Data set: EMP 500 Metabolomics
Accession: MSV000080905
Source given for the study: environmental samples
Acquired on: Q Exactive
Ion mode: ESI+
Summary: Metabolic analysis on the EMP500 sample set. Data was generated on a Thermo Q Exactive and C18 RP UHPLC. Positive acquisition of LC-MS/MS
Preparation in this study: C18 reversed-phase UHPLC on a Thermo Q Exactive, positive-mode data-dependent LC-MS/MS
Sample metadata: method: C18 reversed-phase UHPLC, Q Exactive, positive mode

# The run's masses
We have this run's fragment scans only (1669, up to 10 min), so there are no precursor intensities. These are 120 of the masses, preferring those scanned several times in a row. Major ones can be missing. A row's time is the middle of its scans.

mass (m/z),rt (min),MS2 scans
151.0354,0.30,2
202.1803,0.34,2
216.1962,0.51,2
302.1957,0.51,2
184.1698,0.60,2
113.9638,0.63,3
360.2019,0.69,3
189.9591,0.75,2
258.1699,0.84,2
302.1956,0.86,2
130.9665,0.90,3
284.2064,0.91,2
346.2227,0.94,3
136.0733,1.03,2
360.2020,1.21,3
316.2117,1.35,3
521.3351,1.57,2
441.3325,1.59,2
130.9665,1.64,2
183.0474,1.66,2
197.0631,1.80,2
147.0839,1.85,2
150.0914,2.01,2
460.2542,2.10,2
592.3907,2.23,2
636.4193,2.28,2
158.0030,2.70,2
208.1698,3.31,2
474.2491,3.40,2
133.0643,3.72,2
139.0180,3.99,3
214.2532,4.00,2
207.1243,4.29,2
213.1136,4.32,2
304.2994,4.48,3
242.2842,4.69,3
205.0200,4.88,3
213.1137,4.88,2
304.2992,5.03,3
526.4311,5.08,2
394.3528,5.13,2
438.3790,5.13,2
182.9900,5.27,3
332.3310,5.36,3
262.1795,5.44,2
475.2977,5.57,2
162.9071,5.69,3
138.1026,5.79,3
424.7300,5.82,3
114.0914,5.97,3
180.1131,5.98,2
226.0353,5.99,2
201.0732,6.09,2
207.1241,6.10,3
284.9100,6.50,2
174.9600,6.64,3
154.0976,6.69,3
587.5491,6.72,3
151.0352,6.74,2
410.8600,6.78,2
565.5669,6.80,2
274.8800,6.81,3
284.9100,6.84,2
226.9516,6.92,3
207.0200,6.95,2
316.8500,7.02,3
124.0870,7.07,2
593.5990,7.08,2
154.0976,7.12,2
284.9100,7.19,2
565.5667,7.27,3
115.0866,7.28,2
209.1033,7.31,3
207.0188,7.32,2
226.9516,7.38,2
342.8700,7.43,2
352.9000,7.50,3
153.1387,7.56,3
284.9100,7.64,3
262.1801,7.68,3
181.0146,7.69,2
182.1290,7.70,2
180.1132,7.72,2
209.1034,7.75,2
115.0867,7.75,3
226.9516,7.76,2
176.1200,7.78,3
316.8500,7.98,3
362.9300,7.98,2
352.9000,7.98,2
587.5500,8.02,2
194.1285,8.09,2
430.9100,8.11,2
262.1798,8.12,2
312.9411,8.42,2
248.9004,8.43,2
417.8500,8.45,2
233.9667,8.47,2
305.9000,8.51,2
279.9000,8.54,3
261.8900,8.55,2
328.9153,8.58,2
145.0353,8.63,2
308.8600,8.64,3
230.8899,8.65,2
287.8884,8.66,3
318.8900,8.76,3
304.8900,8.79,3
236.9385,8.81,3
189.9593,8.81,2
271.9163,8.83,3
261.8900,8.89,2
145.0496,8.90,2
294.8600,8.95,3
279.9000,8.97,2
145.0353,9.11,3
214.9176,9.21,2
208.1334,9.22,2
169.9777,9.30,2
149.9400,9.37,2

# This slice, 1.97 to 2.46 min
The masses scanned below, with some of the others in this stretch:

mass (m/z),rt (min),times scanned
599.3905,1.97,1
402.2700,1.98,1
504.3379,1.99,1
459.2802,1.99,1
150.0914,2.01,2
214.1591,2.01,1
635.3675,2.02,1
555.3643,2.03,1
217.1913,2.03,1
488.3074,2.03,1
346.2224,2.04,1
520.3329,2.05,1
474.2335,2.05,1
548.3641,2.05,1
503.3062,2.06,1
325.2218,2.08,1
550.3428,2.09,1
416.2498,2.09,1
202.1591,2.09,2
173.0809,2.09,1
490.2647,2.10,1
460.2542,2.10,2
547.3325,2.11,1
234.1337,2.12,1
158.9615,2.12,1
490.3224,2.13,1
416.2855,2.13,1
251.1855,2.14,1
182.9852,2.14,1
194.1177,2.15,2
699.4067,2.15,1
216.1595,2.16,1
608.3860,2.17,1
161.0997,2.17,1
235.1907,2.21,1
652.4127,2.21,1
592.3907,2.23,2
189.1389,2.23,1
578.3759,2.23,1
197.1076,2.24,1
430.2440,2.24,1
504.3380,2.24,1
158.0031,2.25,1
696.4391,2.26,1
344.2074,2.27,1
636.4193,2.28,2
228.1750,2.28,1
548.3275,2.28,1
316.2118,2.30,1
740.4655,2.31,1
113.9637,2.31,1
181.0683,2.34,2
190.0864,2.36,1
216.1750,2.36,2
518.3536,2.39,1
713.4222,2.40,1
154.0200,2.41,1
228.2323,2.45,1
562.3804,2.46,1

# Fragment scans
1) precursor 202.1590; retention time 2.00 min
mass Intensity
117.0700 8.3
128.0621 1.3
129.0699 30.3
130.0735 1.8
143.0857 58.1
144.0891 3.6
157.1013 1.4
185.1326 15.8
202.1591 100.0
Composition C14H20N+; not identified further. Confidence 1.00.
Peaks: 202.1591 precursor | 185.1326 C14H17+ | 143.0857 C11H11+ | 129.0699 C10H9+ | 117.0700 C9H9+

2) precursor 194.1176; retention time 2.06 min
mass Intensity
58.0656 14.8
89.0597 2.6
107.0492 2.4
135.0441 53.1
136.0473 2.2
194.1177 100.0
Ion C11H16NO2+, likely [M]+ of C11H16NO2; structure open. Confidence 0.88.
Ranked candidates for C11H16NO2 [M]+: (4-carboxyphenyl)methyl-trimethylazanium, C[N+](C)(C)Cc1ccc(C(=O)O)cc1 (0.57) | (3-carboxyphenyl)methyl-trimethylazanium, C[N+](C)(C)Cc1cccc(C(=O)O)c1 (0.06) | not listed (0.37)
Peaks: 194.1177 precursor | 135.0441 C8H7O2+ | 107.0492 C7H7O+ | 58.0656 C3H8N+

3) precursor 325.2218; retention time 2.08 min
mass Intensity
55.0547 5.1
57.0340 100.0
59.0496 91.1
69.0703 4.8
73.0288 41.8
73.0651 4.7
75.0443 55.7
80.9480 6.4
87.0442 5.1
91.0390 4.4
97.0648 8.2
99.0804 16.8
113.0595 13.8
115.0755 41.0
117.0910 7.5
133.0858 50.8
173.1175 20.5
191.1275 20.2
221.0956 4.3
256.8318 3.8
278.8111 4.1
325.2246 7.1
Ion C15H33O7+, likely [M+H]+ of C15H32O7; structure open. Confidence 0.94.
Ranked candidates for C15H32O7 [M+H]+: CC(O)COCC(COCC(C)OCC(C)O)OCC(C)O (0.12) | CC(O)COC(C)COCC(O)COC(C)COC(C)CO (0.05) | not listed (0.83)
Peaks: 325.2246 precursor | 191.1275 C9H19O4+ | 173.1175 C9H17O3+ | 133.0858 C6H13O3+ | 117.0910 C6H13O2+ | 115.0755 C6H11O2+ | 113.0595 C6H9O2+ | 99.0804 C6H11O+ | 97.0648 C6H9O+ | 91.0390 C3H7O3+ | 87.0442 C4H7O2+ | 75.0443 C3H7O2+ | 73.0651 C4H9O+ | 73.0288 C3H5O2+ | 69.0703 C5H9+ | 59.0496 C3H7O+ | 57.0340 C3H5O+ | 55.0547 C4H7+

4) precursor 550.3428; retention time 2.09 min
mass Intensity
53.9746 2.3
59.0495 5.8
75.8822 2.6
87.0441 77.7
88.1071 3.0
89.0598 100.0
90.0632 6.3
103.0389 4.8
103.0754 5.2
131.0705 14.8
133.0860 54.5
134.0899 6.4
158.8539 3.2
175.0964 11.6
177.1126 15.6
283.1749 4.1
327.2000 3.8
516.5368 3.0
Ion C23H52NO13+, likely [M+NH4]+ of C23H48O13; structure open. Confidence 0.87.
Peaks: 283.1749 C12H27O7+ | 177.1126 C8H17O4+ | 175.0964 C8H15O4+ | 133.0860 C6H13O3+ | 131.0705 C6H11O3+ | 103.0754 C5H11O2+ | 103.0389 C4H7O3+ | 89.0598 C4H9O2+ | 87.0441 C4H7O2+ | 59.0495 C3H7O+

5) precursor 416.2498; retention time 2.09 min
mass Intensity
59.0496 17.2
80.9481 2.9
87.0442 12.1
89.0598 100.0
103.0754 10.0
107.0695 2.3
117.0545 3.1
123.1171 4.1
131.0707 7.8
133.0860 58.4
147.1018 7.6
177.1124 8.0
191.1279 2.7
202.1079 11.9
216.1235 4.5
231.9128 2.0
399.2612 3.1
Ion C17H38NO10+, likely [M+NH4]+ of C17H34O10; structure open. Confidence 0.74.
Ranked candidates for C17H34O10 [M+NH4]+: COC(=O)COCCOCCOCCOCCOCCOCCOCCO (0.23) | O=C(O)CCOCCOCCOCCOCCOCCOCCOCCO (0.20) | not listed (0.57)
Peaks: 216.1235 C10H18NO4+ | 202.1079 C9H16NO4+ | 177.1124 C8H17O4+ | 147.1018 C7H15O3+ | 133.0860 C6H13O3+ | 131.0707 C6H11O3+ | 123.1171 C9H15+ | 103.0754 C5H11O2+ | 89.0598 C4H9O2+ | 87.0442 C4H7O2+ | 59.0496 C3H7O+

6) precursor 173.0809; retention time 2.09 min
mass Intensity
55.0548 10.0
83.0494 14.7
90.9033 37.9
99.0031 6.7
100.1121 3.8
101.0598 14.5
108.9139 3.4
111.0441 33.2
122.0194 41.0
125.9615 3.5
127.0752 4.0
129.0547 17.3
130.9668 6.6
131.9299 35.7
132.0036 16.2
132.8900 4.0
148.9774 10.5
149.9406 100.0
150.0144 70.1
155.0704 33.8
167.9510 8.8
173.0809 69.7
Composition C8H13O4+; not identified further. Possibly formed in the source. Some main peaks are unassigned, so the spectrum may be mixed.

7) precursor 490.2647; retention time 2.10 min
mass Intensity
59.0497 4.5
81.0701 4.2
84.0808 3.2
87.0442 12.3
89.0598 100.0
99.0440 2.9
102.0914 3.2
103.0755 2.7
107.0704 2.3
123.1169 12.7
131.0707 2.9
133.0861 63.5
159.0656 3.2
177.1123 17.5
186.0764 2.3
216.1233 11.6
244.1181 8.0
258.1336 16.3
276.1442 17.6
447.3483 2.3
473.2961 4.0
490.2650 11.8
Ion formula probably C23H40NO10+. Confidence 0.82.
Peaks: 490.2650 precursor | 276.1442 C12H22NO6+ | 258.1336 C12H20NO5+ | 244.1181 C11H18NO5+ | 216.1233 C10H18NO4+ | 177.1123 C8H17O4+ | 133.0861 C6H13O3+ | 123.1169 C9H15+ | 89.0598 C4H9O2+ | 87.0442 C4H7O2+ | 81.0701 C6H9+ | 59.0497 C3H7O+

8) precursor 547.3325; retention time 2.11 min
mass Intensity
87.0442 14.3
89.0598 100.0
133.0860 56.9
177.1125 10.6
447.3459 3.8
[M+H]+ of C24H50O13, probably dodecaethylene glycol, OCCOCCOCCOCCOCCOCCOCCOCCOCCOCCOCCOCCO. Confidence 0.84. Class: Organooxygen compounds.
Ranked candidates for C24H50O13 [M+H]+: dodecaethylene glycol, OCCOCCOCCOCCOCCOCCOCCOCCOCCOCCOCCOCCO (0.84) | not listed (0.16)
Peaks: 177.1125 C8H17O4+ | 133.0860 C6H13O3+ | 89.0598 C4H9O2+ | 87.0442 C4H7O2+

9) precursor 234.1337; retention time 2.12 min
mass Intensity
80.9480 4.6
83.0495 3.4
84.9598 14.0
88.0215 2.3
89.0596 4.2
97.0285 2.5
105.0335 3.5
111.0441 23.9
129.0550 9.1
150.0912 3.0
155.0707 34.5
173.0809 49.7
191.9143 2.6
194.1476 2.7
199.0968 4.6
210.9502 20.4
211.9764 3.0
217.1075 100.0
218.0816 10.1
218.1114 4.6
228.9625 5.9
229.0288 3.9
Composition C10H20NO5+; not identified further. Confidence 1.00.
Peaks: 217.1075 C10H17O5+ | 199.0968 C10H15O4+ | 173.0809 C8H13O4+ | 155.0707 C8H11O3+ | 129.0550 C6H9O3+ | 111.0441 C6H7O2+ | 89.0596 C4H9O2+

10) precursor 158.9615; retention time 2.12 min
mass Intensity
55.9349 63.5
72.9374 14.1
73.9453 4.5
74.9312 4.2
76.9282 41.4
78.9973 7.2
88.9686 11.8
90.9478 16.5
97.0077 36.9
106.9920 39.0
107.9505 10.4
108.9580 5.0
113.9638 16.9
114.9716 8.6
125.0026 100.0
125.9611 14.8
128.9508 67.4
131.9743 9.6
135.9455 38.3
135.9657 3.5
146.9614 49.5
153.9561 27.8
Likely salt cluster ion. Confidence 0.80.

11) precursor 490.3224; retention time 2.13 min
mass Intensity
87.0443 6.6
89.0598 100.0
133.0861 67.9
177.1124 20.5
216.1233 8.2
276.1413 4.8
Ion C21H48NO11+, likely [M+NH4]+ of C21H44O11; structure open. Confidence 0.99. Class: Organooxygen compounds.
Peaks: 216.1233 C10H18NO4+ | 177.1124 C8H17O4+ | 133.0861 C6H13O3+ | 89.0598 C4H9O2+ | 87.0443 C4H7O2+

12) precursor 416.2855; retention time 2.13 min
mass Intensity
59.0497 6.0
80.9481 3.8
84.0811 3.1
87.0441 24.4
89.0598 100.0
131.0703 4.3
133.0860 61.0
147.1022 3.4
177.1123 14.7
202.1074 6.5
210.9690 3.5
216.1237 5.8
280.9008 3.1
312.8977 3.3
Ion C18H42NO9+, likely [M+NH4]+ of C18H38O9; structure open. Confidence 0.79. Class: Organooxygen compounds.
Ranked candidates for C18H38O9 [M+NH4]+: 3,6,9,12,15,18,21,24-octaoxahexacosan-1-ol, CCOCCOCCOCCOCCOCCOCCOCCOCCO (0.41) | not listed (0.59)
Peaks: 216.1237 C10H18NO4+ | 202.1074 C9H16NO4+ | 177.1123 C8H17O4+ | 133.0860 C6H13O3+ | 131.0703 C6H11O3+ | 89.0598 C4H9O2+ | 87.0441 C4H7O2+ | 59.0497 C3H7O+

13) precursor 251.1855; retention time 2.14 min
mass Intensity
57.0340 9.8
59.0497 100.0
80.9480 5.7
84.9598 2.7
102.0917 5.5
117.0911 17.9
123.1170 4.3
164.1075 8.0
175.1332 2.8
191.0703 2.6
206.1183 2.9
Tentatively Tetrapropylene glycol, CC(O)COC(C)COC(C)COC(C)CO (C12H26O5, [M+H]+). Confidence 0.51. Class: Organooxygen compounds.
Ranked candidates for C12H26O5 [M+H]+: Tetrapropylene glycol, CC(O)COC(C)COC(C)COC(C)CO (0.51) | CC(O)COCC(C)OC(C)COCC(C)O (0.07) | 1-[2-[2-(2-hydroxypropoxy)propoxy]propoxy]propan-2-ol, CC(O)COCC(C)OCC(C)OCC(C)O (0.06) | 3-[3-[3-(3-hydroxypropoxy)propoxy]propoxy]propan-1-ol, OCCCOCCCOCCCOCCCO (0.04) | not listed (0.32)
Peaks: 123.1170 C9H15+ | 117.0911 C6H13O2+ | 59.0497 C3H7O+ | 57.0340 C3H5O+

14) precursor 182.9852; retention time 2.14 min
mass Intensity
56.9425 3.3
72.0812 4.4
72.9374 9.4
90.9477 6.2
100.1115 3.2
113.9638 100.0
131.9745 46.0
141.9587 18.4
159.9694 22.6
Likely inorganic or metal-containing ion. Confidence 0.80.

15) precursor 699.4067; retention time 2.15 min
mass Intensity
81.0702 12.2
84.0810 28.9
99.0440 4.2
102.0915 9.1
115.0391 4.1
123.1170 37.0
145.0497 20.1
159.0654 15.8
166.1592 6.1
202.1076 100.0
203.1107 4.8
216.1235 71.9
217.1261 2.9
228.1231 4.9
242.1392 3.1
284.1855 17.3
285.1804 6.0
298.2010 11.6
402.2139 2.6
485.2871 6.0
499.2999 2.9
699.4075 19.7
Ion formula probably C36H55N6O8+. This ion alone may not settle the call. Confidence 0.59.
Peaks: 699.4075 precursor | 298.2010 C16H28NO4+ | 285.1804 C14H25N2O4+ | 284.1855 C15H26NO4+ | 228.1231 C11H18NO4+ | 216.1235 C10H18NO4+ | 202.1076 C9H16NO4+ | 166.1592 C11H20N+ | 159.0654 C7H11O4+ | 145.0497 C6H9O4+ | 123.1170 C9H15+ | 115.0391 C5H7O3+ | 102.0915 C5H12NO+ | 99.0440 C5H7O2+ | 84.0810 C5H10N+ | 81.0702 C6H9+

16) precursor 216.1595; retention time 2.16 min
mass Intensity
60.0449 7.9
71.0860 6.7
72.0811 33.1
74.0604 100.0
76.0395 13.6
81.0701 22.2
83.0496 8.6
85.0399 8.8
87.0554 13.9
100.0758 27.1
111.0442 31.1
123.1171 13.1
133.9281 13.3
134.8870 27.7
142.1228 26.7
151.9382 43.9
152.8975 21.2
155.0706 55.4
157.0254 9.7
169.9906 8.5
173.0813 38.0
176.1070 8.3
Ion C11H22NO3+, likely [M+H]+ of C11H21NO3; structure open. Confidence 0.92.
Peaks: 142.1228 C8H16NO+ | 123.1171 C9H15+ | 111.0442 C6H7O2+ | 100.0758 C5H10NO+ | 83.0496 C5H7O+ | 81.0701 C6H9+ | 76.0395 C2H6NO2+ | 74.0604 C3H8NO+ | 72.0811 C4H10N+ | 71.0860 C5H11+ | 60.0449 C2H6NO+

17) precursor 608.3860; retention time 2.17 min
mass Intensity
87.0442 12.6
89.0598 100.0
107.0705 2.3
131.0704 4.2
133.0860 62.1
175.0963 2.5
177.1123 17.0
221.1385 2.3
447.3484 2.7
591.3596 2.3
Tentative: HO-PEG13-OH (C26H54O14, [M+NH4]+), OCCOCCOCCOCCOCCOCCOCCOCCOCCOCCOCCOCCOCCO, or a close isomer.
Peaks: 221.1385 C10H21O5+ | 177.1123 C8H17O4+ | 133.0860 C6H13O3+ | 89.0598 C4H9O2+ | 87.0442 C4H7O2+

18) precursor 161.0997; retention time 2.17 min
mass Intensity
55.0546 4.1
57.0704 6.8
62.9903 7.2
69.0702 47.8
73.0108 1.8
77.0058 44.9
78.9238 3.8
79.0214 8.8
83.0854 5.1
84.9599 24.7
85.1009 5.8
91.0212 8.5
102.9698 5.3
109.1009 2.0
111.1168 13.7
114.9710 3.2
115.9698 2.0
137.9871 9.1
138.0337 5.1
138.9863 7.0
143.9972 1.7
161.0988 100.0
Ion C8H17OS+, likely [M+H]+ of C8H16OS; structure open. Confidence 0.79.
Ranked candidates for C8H16OS [M+H]+: 1-sulfinyloctane, CCCCCCCC=S=O (0.42) | not listed (0.58)
Peaks: 161.0988 precursor | 111.1168 C8H15+ | 109.1009 C8H13+ | 91.0212 C3H7OS+ | 85.1009 C6H13+ | 83.0854 C6H11+ | 79.0214 C2H7OS+ | 77.0058 C2H5OS+ | 69.0702 C5H9+ | 62.9903 CH3OS+ | 57.0704 C4H9+ | 55.0546 C4H7+

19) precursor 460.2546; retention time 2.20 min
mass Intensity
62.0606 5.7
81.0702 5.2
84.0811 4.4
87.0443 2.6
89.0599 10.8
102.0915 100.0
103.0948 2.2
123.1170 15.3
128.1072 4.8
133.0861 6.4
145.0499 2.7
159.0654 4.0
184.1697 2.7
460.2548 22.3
Ion formula probably C22H38NO9+. This scan alone may not settle the call. Confidence 0.72.
Ranked candidates for C22H37NO9 [M+H]+: COC(=O)CCC(=O)OC1CC(C)(C)N(CCOC(=O)CCC(=O)OCCO)C(C)(C)C1 (in silico) (0.13) | not listed (0.87)
Peaks: 460.2548 precursor | 133.0861 C6H13O3+ | 128.1072 C7H14NO+ | 123.1170 C9H15+ | 102.0915 C5H12NO+ | 89.0599 C4H9O2+ | 84.0811 C5H10N+ | 81.0702 C6H9+ | 62.0606 C2H8NO+

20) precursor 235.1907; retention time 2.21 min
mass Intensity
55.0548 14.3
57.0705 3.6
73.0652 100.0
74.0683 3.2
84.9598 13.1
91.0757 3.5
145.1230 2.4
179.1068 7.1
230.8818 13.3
Tentative formulas, best first: C12H27O4+ 0.78. The first would be C12H26O4 as [M+H]+. Under C12H27O4+: assigned ions: 73.0652 C4H9O+, 55.0548 C4H7+.

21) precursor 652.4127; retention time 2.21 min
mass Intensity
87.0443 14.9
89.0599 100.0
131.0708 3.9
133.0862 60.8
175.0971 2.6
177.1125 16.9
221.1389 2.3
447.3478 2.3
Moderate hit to HO-PEG14-OH, OCCOCCOCCOCCOCCOCCOCCOCCOCCOCCOCCOCCOCCOCCO; C28H58O15 as [M+NH4]+. The formula is firmer than the structure.
Peaks: 221.1389 C10H21O5+ | 177.1125 C8H17O4+ | 175.0971 C8H15O4+ | 133.0862 C6H13O3+ | 131.0708 C6H11O3+ | 89.0599 C4H9O2+ | 87.0443 C4H7O2+

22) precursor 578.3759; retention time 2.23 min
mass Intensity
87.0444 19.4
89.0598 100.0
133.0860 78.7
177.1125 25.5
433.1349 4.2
Ion C25H56NO13+, likely [M+NH4]+ of C25H52O13; structure open. Confidence 0.95.
Ranked candidates for C25H52O13 [M+NH4]+: COCCOCCOCCOCCOCCOCCOCCOCCOCCOCCOCCOCCO (0.19) | CC(O)COCCOCCOCCOCCOCCOCCOCCOCCOCCOCCOCCO (0.11) | not listed (0.70)
Peaks: 177.1125 C8H17O4+ | 133.0860 C6H13O3+ | 89.0598 C4H9O2+ | 87.0444 C4H7O2+

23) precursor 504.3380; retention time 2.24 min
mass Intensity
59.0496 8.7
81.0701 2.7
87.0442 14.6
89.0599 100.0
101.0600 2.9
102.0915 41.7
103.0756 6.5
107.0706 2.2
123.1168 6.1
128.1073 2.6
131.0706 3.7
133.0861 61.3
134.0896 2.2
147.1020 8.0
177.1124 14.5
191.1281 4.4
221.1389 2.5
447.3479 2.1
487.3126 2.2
Composition C22H50NO11+; not identified further. Confidence 0.95. Class: Organooxygen compounds.
Peaks: 191.1281 C9H19O4+ | 177.1124 C8H17O4+ | 147.1020 C7H15O3+ | 133.0861 C6H13O3+ | 123.1168 C9H15+ | 103.0756 C5H11O2+ | 89.0599 C4H9O2+ | 87.0442 C4H7O2+ | 59.0496 C3H7O+

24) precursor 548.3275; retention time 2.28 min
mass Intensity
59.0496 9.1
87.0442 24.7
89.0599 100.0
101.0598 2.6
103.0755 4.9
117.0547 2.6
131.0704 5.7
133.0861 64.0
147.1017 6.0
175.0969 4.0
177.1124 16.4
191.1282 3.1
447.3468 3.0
Ion C23H50NO13+, likely [M+NH4]+ of C23H46O13; structure open. Confidence 0.96. Class: Carboxylic acids and derivatives.
Ranked candidates for C23H46O13 [M+NH4]+: O=C(O)CCOCCOCCOCCOCCOCCOCCOCCOCCOCCOCCO (0.20) | COC(=O)COCCOCCOCCOCCOCCOCCOCCOCCOCCOCCO (0.12) | O=COCCOCCOCCOCCOCCOCCOCCOCCOCCOCCOCCO (in silico) (0.11) | not listed (0.57)
Peaks: 177.1124 C8H17O4+ | 175.0969 C8H15O4+ | 147.1017 C7H15O3+ | 133.0861 C6H13O3+ | 131.0704 C6H11O3+ | 103.0755 C5H11O2+ | 89.0599 C4H9O2+ | 87.0442 C4H7O2+ | 59.0496 C3H7O+

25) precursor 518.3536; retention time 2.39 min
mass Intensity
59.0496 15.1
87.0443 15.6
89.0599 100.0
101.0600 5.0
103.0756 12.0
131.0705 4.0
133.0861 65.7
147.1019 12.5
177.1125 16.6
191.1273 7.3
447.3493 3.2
Ion C23H52NO11+, likely [M+NH4]+ of C23H48O11; structure open. Confidence 0.97. Class: Organooxygen compounds.
Peaks: 191.1273 C9H19O4+ | 177.1125 C8H17O4+ | 147.1019 C7H15O3+ | 133.0861 C6H13O3+ | 131.0705 C6H11O3+ | 103.0756 C5H11O2+ | 101.0600 C5H9O2+ | 89.0599 C4H9O2+ | 87.0443 C4H7O2+ | 59.0496 C3H7O+

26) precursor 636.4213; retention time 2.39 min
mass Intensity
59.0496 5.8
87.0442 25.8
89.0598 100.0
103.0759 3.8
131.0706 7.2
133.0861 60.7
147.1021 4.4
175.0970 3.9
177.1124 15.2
Ion C28H62NO14+, likely [M+NH4]+ of C28H58O14; structure open. Confidence 0.93. Class: Organooxygen compounds.
Ranked candidates for C28H58O14 [M+NH4]+: CCOCCOCCOCCOCCOCCOCCOCCOCCOCCOCCOCCOCCOCCO (0.19) | OCCOCCOCCOCCOCCOCCOCCCCOCCOCCOCCOCCOCCOCCO (in silico) (0.13) | not listed (0.68)
Peaks: 177.1124 C8H17O4+ | 147.1021 C7H15O3+ | 133.0861 C6H13O3+ | 131.0706 C6H11O3+ | 89.0598 C4H9O2+ | 87.0442 C4H7O2+ | 59.0496 C3H7O+

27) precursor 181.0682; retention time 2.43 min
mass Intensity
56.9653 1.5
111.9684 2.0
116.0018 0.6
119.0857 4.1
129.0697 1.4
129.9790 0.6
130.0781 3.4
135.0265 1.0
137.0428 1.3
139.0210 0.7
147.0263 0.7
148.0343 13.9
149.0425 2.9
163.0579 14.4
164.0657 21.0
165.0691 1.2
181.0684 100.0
Composition C10H13OS+; not identified further. Confidence 0.99.
Peaks: 181.0684 precursor | 164.0657 C10H12S+• | 163.0579 C10H11S+ | 149.0425 C9H9S+ | 148.0343 C9H8S+• | 137.0428 C8H9S+ | 135.0265 C8H7S+ | 130.0781 C10H10+• | 129.0697 C10H9+ | 119.0857 C9H11+

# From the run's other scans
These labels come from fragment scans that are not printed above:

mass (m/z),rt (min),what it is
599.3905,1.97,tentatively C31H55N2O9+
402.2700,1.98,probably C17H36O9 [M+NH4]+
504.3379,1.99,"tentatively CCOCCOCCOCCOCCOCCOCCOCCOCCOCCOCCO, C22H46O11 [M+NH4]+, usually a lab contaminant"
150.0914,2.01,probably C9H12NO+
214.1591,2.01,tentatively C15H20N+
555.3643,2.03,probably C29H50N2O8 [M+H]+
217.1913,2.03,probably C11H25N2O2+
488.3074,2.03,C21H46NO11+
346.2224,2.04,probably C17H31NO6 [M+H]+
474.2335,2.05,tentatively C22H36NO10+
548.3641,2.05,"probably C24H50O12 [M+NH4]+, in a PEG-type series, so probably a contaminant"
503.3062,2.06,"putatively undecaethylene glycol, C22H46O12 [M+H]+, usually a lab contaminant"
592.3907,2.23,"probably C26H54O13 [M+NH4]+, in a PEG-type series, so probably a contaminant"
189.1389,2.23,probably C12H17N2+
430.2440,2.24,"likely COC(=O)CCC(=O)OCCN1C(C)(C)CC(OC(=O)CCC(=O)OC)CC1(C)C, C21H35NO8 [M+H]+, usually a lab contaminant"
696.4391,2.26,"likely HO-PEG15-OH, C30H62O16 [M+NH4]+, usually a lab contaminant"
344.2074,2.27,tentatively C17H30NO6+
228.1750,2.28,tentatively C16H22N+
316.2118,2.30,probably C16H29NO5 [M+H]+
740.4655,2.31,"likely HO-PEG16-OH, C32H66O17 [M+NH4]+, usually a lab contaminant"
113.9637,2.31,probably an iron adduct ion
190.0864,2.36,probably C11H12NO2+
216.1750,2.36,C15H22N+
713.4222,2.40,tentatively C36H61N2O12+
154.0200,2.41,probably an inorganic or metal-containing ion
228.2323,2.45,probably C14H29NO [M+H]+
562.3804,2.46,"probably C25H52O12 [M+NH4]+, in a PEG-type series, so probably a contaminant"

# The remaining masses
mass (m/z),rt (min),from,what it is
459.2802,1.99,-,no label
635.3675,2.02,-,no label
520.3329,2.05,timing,"probably [M+NH4]+ of the molecule that gives 503.3062 (putatively undecaethylene glycol), usually a lab contaminant"
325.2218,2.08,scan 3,probably C15H32O7 [M+H]+
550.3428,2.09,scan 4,probably C23H48O13 [M+NH4]+
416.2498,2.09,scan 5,probably C17H34O10 [M+NH4]+
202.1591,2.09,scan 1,C14H20N+
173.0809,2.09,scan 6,probably C8H13O4+ (the spectrum may be mixed)
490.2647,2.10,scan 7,tentatively C23H40NO10+
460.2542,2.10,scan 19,tentatively C22H38NO9+
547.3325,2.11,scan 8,"likely dodecaethylene glycol, C24H50O13 [M+H]+, usually a lab contaminant"
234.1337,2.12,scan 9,C10H20NO5+
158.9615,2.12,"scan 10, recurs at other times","probably a salt cluster ion (perhaps background, or a peak's tail)"
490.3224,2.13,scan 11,probably C21H44O11 [M+NH4]+
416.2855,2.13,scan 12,"probably C18H38O9 [M+NH4]+, in a PEG-type series, so probably a contaminant"
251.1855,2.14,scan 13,"tentatively Tetrapropylene glycol, C12H26O5 [M+H]+, usually a lab contaminant"
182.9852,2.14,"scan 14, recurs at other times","probably an inorganic or metal-containing ion (perhaps background, or a peak's tail)"
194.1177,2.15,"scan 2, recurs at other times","probably C11H16NO2 [M]+ (perhaps background, or a peak's tail)"
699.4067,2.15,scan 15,tentatively C36H55N6O8+
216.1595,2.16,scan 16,probably C11H21NO3 [M+H]+
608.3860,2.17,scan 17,"tentatively HO-PEG13-OH or an isomer, C26H54O14 [M+NH4]+, usually a lab contaminant"
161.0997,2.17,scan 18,probably C8H16OS [M+H]+
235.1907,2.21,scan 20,no label
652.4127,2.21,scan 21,"tentatively HO-PEG14-OH or an isomer, C28H58O15 [M+NH4]+, usually a lab contaminant"
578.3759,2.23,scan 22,probably C25H52O13 [M+NH4]+
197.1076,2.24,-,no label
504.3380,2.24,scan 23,"C22H50NO11+, in a PEG-type series, so probably a contaminant"
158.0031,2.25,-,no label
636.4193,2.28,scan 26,"probably C28H58O14 [M+NH4]+, in a PEG-type series, so probably a contaminant"
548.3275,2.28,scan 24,probably C23H46O13 [M+NH4]+
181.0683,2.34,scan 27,C10H13OS+
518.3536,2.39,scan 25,"probably C23H48O11 [M+NH4]+, in a PEG-type series, so probably a contaminant"

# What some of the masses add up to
- At 2.06 min, 2 masses probably come from one molecule, putatively undecaethylene glycol (C22H46O12), usually a lab contaminant: 503.3062 [M+H]+ and 520.3329 [M+NH4]+.